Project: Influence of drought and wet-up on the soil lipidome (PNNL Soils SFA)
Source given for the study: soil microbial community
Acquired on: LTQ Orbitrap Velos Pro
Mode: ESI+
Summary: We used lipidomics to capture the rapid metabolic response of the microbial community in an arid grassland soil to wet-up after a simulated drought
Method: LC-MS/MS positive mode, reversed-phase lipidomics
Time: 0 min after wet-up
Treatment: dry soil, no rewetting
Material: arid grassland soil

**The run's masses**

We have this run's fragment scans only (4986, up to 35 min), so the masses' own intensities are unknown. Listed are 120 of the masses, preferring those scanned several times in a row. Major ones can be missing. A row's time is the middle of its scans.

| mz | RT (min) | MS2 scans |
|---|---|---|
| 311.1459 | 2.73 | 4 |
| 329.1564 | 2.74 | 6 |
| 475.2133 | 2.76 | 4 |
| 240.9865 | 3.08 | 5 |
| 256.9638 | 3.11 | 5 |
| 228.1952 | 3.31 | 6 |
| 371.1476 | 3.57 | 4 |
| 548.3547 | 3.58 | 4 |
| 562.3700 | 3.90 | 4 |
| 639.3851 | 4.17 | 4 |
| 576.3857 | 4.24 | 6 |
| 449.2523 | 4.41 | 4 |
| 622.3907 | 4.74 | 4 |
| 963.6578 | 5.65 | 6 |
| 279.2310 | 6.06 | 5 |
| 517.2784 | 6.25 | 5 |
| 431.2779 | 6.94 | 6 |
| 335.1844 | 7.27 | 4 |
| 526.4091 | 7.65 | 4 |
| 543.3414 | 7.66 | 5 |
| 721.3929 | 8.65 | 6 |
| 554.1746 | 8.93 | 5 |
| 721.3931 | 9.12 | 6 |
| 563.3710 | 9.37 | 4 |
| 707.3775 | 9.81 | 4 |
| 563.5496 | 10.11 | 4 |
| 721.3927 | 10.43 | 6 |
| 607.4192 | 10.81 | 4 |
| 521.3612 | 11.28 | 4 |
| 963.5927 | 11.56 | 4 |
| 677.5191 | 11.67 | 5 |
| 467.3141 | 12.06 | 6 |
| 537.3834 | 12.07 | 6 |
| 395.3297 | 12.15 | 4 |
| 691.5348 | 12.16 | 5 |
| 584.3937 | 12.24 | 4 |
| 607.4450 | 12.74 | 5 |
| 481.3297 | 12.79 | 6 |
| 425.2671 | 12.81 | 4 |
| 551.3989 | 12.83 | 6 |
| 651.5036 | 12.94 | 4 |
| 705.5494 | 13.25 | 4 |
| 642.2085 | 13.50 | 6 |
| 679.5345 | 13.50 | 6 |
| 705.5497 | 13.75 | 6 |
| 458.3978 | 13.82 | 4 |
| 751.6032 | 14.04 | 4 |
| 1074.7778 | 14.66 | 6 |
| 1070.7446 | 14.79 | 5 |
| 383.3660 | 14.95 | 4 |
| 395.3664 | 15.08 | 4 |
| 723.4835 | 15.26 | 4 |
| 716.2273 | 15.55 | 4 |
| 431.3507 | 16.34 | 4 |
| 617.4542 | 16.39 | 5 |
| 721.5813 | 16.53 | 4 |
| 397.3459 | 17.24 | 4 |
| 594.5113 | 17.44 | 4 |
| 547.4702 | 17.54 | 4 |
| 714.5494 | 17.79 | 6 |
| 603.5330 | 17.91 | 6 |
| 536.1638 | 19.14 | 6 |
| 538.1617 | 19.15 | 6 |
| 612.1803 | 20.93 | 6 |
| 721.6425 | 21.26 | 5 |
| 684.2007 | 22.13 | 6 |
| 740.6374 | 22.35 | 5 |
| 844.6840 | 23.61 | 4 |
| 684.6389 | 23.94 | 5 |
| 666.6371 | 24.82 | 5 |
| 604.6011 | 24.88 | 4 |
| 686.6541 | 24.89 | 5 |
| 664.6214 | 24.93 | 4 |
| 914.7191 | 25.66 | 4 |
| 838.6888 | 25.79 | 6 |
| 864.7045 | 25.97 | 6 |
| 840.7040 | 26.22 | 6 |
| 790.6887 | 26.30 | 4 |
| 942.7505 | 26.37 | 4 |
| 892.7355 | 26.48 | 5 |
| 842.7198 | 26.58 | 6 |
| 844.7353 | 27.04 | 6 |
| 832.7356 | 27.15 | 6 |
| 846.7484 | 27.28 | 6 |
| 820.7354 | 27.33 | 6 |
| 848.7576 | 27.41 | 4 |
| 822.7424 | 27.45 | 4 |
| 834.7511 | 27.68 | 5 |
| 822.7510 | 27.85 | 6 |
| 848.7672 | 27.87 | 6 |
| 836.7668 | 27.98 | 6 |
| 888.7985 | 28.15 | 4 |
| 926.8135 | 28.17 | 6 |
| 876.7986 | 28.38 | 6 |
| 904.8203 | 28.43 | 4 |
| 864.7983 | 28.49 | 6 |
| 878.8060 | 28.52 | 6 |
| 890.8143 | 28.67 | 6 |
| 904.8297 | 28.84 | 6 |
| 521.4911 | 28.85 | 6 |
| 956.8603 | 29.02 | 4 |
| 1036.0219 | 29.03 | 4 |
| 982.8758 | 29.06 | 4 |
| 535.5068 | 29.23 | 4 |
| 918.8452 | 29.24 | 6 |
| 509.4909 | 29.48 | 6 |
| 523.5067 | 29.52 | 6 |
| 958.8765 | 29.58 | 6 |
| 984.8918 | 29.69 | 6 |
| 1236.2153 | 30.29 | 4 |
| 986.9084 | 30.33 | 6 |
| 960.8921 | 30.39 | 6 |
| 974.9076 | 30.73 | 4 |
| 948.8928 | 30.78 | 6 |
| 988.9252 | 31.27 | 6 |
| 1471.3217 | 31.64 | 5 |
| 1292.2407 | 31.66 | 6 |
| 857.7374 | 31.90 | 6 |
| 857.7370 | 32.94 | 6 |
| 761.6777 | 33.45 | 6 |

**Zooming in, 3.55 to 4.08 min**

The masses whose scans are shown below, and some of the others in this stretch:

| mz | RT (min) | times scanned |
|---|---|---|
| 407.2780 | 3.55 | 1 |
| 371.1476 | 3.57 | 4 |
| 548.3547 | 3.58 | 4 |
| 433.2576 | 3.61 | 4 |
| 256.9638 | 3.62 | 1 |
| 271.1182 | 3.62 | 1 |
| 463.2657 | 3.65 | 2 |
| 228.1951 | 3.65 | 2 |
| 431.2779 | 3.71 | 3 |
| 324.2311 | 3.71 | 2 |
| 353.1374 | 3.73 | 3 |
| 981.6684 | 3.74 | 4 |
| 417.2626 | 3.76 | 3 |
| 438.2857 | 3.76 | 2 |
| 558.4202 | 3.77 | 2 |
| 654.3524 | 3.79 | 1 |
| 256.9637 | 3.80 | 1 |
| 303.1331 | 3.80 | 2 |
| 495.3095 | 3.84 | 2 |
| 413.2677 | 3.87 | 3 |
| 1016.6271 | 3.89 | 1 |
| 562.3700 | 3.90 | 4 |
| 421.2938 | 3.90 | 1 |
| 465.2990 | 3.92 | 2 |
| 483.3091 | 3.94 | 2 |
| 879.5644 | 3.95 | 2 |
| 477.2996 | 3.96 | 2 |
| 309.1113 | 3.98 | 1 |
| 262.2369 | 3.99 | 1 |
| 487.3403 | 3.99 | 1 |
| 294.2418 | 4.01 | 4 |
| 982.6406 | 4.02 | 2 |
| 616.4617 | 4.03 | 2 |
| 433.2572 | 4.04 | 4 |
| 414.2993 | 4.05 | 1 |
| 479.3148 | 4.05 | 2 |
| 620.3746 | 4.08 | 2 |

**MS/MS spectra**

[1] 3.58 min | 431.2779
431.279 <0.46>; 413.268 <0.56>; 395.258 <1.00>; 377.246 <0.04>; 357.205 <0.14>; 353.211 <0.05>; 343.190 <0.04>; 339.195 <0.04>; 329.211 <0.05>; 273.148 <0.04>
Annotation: Peaks explained: 413.268 C26H37O4+, 395.258 C26H35O3+. The ion is C26H39O5+.

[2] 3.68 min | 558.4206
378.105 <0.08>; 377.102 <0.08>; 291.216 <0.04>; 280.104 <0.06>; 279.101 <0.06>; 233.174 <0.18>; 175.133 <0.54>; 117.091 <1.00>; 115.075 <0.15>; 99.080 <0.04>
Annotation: Assigned product ions: 291.216 C15H31O5+, 233.174 C12H25O4+, 175.133 C9H19O3+, 117.091 C6H13O2+, 115.075 C6H11O2+, 99.080 C6H11O+. Tentatively PPG (9), CC(O)COC(C)COC(C)COC(C)COC(C)COC(C)COC(C)COC(C)COC(C)CO (C27H56O10, [M+NH4]+). Class: Organooxygen compounds.
Structure candidates for C27H56O10 [M+NH4]+, most likely first: PPG (9), CC(O)COC(C)COC(C)COC(C)COC(C)COC(C)COC(C)COC(C)COC(C)CO: 0.66; none of these: 0.34

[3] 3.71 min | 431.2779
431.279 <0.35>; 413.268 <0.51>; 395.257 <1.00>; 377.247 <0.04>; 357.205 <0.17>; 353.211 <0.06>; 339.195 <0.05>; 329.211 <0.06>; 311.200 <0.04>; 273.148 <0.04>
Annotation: Assigned product ions: 413.268 C26H37O4+, 395.257 C26H35O3+, 377.247 C26H33O2+. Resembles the [M+H]+ spectrum of a known compound (CC1CC2OC3(OC2C(C)(C)O)C1C1(C)CCC24CC25CCC(O)C(C)(C)C5CC=C4C1(C)C3O, m/z 487.3418); the precursor differs by -C4H8. 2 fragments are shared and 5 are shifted. Formula C26H38O5, [M+H]+. The scaffold is a hypothesis.

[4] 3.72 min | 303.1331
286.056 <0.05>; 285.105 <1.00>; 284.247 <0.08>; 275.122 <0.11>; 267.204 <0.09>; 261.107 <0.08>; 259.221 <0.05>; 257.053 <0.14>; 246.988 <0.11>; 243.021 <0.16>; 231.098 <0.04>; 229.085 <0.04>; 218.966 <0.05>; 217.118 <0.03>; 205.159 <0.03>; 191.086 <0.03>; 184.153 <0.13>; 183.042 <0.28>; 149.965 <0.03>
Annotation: Tentative composition C16H19N2O4+. A better scan would help confirm this. Some main peaks are unassigned, so the spectrum may be mixed.

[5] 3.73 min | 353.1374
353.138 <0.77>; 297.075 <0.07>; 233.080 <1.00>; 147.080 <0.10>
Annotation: Assigned ions: 297.075 C17H13O5+, 233.080 C13H13O4+, 147.080 C10H11O+. Likely formula C21H20O5 ([M+H]+, ion C21H21O5+).

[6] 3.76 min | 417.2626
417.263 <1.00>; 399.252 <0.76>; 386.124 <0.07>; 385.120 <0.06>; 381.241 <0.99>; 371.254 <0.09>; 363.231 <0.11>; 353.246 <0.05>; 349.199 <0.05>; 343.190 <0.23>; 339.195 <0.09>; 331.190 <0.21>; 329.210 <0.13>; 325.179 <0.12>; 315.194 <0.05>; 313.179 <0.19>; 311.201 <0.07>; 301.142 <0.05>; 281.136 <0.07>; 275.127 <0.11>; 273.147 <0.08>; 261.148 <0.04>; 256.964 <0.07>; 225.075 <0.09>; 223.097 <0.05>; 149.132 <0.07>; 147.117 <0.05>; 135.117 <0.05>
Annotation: Assigned ions: 399.252 C25H35O4+, 381.241 C25H33O3+, 343.190 C21H27O4+, 331.190 C20H27O4+, 329.210 C21H29O3+, 313.179 C20H25O3+. The ion is C25H37O5+.

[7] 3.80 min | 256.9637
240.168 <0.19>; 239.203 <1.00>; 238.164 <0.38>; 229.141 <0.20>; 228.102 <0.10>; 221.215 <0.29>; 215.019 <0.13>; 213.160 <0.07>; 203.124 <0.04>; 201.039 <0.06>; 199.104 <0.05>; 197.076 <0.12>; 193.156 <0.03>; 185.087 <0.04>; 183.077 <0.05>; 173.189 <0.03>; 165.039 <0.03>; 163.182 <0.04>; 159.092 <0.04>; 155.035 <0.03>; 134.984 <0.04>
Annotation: Reads as inorganic or metal-containing ion. A better scan would help confirm this.

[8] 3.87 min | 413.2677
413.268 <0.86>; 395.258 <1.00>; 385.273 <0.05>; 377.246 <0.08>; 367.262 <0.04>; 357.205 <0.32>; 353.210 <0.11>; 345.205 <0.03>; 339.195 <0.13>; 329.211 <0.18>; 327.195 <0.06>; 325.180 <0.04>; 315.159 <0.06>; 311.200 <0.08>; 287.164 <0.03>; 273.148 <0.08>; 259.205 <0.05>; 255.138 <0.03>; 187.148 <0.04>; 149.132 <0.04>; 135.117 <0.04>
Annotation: Assigned product ions: 395.258 C26H35O3+, 357.205 C22H29O4+, 339.195 C22H27O3+, 329.211 C21H29O3+. The ion is C26H37O4+.

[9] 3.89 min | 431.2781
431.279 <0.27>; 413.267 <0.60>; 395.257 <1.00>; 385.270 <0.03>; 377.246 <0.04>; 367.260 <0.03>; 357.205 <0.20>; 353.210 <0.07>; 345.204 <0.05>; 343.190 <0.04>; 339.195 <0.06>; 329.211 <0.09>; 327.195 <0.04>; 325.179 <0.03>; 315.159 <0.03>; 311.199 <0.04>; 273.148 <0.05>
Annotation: Assigned ions: 413.267 C26H37O4+, 395.257 C26H35O3+, 357.205 C22H29O4+. Likely formula C26H38O5 ([M+H]+, ion C26H39O5+).
Structure candidates for C26H38O5 [M+H]+, most likely first: CC(C)=CCC12CC3C(CC(C(C)(C)O)C3(C)C)(C(=O)C(C(=O)CC(C)C)=C1O)C2=O: 0.18; CCC(C)C(=O)C1=C(O)C23CC(C(C)(C)O)C(C)(C)C2CC(CC=C(C)C)(C1=O)C3=O: 0.12; CC(C)=CCC1(C)C(=O)C(C(=O)C(C)C)=C(O)C(C2CC3CCC2(C)OC3(C)C)=C1O: 0.08; none of these: 0.62

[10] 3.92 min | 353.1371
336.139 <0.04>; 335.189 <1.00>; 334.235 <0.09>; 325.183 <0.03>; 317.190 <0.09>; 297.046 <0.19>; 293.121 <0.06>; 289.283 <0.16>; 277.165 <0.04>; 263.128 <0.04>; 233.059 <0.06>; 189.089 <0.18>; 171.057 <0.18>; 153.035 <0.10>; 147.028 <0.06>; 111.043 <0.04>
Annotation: The ion is C21H21O5+. A better scan would help confirm this. Some main peaks are unassigned, so the spectrum may be mixed.

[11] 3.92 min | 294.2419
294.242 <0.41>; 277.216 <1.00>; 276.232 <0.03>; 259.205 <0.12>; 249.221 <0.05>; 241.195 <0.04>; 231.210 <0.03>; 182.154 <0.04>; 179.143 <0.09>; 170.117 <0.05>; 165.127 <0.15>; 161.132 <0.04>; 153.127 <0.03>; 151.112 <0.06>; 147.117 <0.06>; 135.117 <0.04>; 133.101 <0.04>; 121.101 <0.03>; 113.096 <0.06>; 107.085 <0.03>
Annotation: Fragment formulas: 277.216 C18H29O2+, 259.205 C18H27O+, 165.127 C11H17O+. The ion is C18H32NO2+.

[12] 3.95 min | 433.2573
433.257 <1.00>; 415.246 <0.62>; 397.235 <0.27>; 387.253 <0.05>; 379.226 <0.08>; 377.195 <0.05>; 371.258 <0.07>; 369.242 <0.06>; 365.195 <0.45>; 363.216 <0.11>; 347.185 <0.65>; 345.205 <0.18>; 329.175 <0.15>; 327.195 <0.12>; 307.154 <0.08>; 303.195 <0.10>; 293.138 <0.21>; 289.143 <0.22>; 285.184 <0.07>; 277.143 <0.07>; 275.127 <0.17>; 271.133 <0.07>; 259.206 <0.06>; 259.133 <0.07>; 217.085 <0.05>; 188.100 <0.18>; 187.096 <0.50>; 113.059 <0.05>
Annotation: Peaks explained: 415.246 C25H35O5+, 365.195 C20H29O6+, 347.185 C20H27O5+, 187.096 C9H15O4+. The ion is C25H37O6+.

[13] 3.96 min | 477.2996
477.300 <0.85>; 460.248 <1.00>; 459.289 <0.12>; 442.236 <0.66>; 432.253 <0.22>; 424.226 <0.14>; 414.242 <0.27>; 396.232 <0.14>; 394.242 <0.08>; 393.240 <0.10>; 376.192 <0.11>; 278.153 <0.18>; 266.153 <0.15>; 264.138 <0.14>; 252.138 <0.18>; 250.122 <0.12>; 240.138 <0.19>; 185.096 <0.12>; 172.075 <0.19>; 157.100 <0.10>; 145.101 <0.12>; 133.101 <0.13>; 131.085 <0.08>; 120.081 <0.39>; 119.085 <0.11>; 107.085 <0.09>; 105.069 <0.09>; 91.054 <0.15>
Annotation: Mass differences fit H2O to 459.289. Fragments with one fitting formula: 145.101 C11H13+, 133.101 C10H13+, 120.081 C8H10N+, 119.085 C9H11+, 91.054 C7H7+.

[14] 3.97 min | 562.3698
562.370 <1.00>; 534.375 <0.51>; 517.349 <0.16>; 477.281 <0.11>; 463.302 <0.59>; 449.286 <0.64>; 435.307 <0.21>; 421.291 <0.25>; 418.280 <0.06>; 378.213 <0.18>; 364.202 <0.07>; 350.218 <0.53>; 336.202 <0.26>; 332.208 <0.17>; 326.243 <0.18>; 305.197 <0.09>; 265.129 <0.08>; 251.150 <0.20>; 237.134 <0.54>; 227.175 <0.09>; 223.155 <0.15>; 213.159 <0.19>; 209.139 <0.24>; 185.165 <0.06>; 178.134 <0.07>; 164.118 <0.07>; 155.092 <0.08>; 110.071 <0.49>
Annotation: Mass differences fit CO to 534.375, CH3NO to 517.349. Fragments: 534.375 C27H48N7O4+, 463.302 C23H39N6O4+, 449.286 C22H37N6O4+, 350.218 C17H28N5O3+, 237.134 C11H17N4O2+, 110.071 C5H8N3+. Likely formula C28H47N7O5 ([M+H]+, ion C28H48N7O5+). Class: Carboxylic acids and derivatives.

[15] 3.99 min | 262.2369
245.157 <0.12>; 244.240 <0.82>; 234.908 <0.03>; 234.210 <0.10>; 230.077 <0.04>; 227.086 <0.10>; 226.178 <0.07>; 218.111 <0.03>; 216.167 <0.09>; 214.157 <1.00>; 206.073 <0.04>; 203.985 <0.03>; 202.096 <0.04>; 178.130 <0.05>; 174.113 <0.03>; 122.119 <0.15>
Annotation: The ion is C14H32NO3+. A better scan would help confirm this. Some main peaks are unassigned, so the spectrum may be mixed.

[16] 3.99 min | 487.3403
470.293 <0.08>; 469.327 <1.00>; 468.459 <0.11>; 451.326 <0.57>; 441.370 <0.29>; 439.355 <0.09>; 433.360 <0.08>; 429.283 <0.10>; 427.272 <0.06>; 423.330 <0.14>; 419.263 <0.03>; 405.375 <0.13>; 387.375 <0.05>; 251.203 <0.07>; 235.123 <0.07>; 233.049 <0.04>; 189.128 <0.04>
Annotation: Likely formula C30H46O5 ([M+H]+, ion C30H47O5+).

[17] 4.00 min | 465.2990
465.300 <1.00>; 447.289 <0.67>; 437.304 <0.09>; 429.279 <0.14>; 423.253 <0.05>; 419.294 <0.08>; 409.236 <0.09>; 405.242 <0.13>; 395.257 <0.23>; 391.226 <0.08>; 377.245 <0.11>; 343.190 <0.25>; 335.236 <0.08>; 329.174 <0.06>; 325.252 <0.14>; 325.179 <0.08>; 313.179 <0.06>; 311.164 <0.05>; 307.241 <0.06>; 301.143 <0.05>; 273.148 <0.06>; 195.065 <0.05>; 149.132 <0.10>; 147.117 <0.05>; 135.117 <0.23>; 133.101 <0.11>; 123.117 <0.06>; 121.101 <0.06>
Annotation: Assigned product ions: 447.289 C30H39O3+, 429.279 C30H37O2+, 395.257 C26H35O3+, 343.190 C21H27O4+, 325.252 C23H33O+, 135.117 C10H15+. The ion is C30H41O4+.

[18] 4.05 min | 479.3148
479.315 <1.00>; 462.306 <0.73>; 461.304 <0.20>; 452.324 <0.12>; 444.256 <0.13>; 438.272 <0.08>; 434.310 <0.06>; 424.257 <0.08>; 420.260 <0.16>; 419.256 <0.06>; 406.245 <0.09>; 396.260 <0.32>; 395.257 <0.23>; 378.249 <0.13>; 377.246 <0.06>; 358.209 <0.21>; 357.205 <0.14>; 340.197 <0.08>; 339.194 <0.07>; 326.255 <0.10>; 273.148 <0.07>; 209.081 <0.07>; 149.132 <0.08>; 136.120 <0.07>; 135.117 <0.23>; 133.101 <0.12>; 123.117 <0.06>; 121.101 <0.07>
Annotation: Mass differences fit H2O to 461.304. Tentative composition C31H43O4+. This ion alone may not settle the call.

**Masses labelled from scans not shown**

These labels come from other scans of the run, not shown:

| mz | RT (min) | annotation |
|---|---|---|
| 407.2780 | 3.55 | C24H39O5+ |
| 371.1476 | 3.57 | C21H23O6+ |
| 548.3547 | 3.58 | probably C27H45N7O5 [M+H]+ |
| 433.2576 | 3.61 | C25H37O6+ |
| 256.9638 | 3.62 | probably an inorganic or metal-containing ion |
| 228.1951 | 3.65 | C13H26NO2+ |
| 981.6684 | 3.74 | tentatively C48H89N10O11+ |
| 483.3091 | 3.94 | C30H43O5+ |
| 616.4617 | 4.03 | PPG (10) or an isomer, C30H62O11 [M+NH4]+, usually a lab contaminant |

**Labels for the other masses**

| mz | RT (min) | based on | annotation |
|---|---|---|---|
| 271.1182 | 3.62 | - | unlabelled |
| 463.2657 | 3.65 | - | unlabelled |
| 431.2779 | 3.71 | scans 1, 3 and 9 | probably C26H38O5 [M+H]+ |
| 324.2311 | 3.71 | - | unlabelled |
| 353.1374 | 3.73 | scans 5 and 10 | probably C21H20O5 [M+H]+ |
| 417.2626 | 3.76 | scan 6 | C25H37O5+ |
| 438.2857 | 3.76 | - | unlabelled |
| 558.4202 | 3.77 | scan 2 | tentatively PPG (9), C27H56O10 [M+NH4]+, usually a lab contaminant |
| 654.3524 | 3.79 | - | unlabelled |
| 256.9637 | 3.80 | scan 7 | probably an inorganic or metal-containing ion |
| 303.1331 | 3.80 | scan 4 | tentatively C16H19N2O4+ (the spectrum may be mixed) |
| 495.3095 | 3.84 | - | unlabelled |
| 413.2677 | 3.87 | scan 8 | C26H37O4+ |
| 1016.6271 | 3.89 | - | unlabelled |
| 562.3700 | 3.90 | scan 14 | probably C28H47N7O5 [M+H]+ |
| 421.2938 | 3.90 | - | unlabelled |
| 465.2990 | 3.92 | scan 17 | C30H41O4+ |
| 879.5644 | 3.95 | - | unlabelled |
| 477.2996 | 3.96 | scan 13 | unlabelled |
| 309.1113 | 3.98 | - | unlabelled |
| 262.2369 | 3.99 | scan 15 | probably C14H32NO3+ (the spectrum may be mixed) |
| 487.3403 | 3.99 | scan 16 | probably C30H46O5 [M+H]+ |
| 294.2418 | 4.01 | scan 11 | C18H32NO2+ |
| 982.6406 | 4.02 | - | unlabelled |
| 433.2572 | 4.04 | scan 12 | C25H37O6+ |
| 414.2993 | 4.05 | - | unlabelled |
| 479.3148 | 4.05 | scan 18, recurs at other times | tentatively C31H43O4+ (perhaps background, or a peak's tail) |
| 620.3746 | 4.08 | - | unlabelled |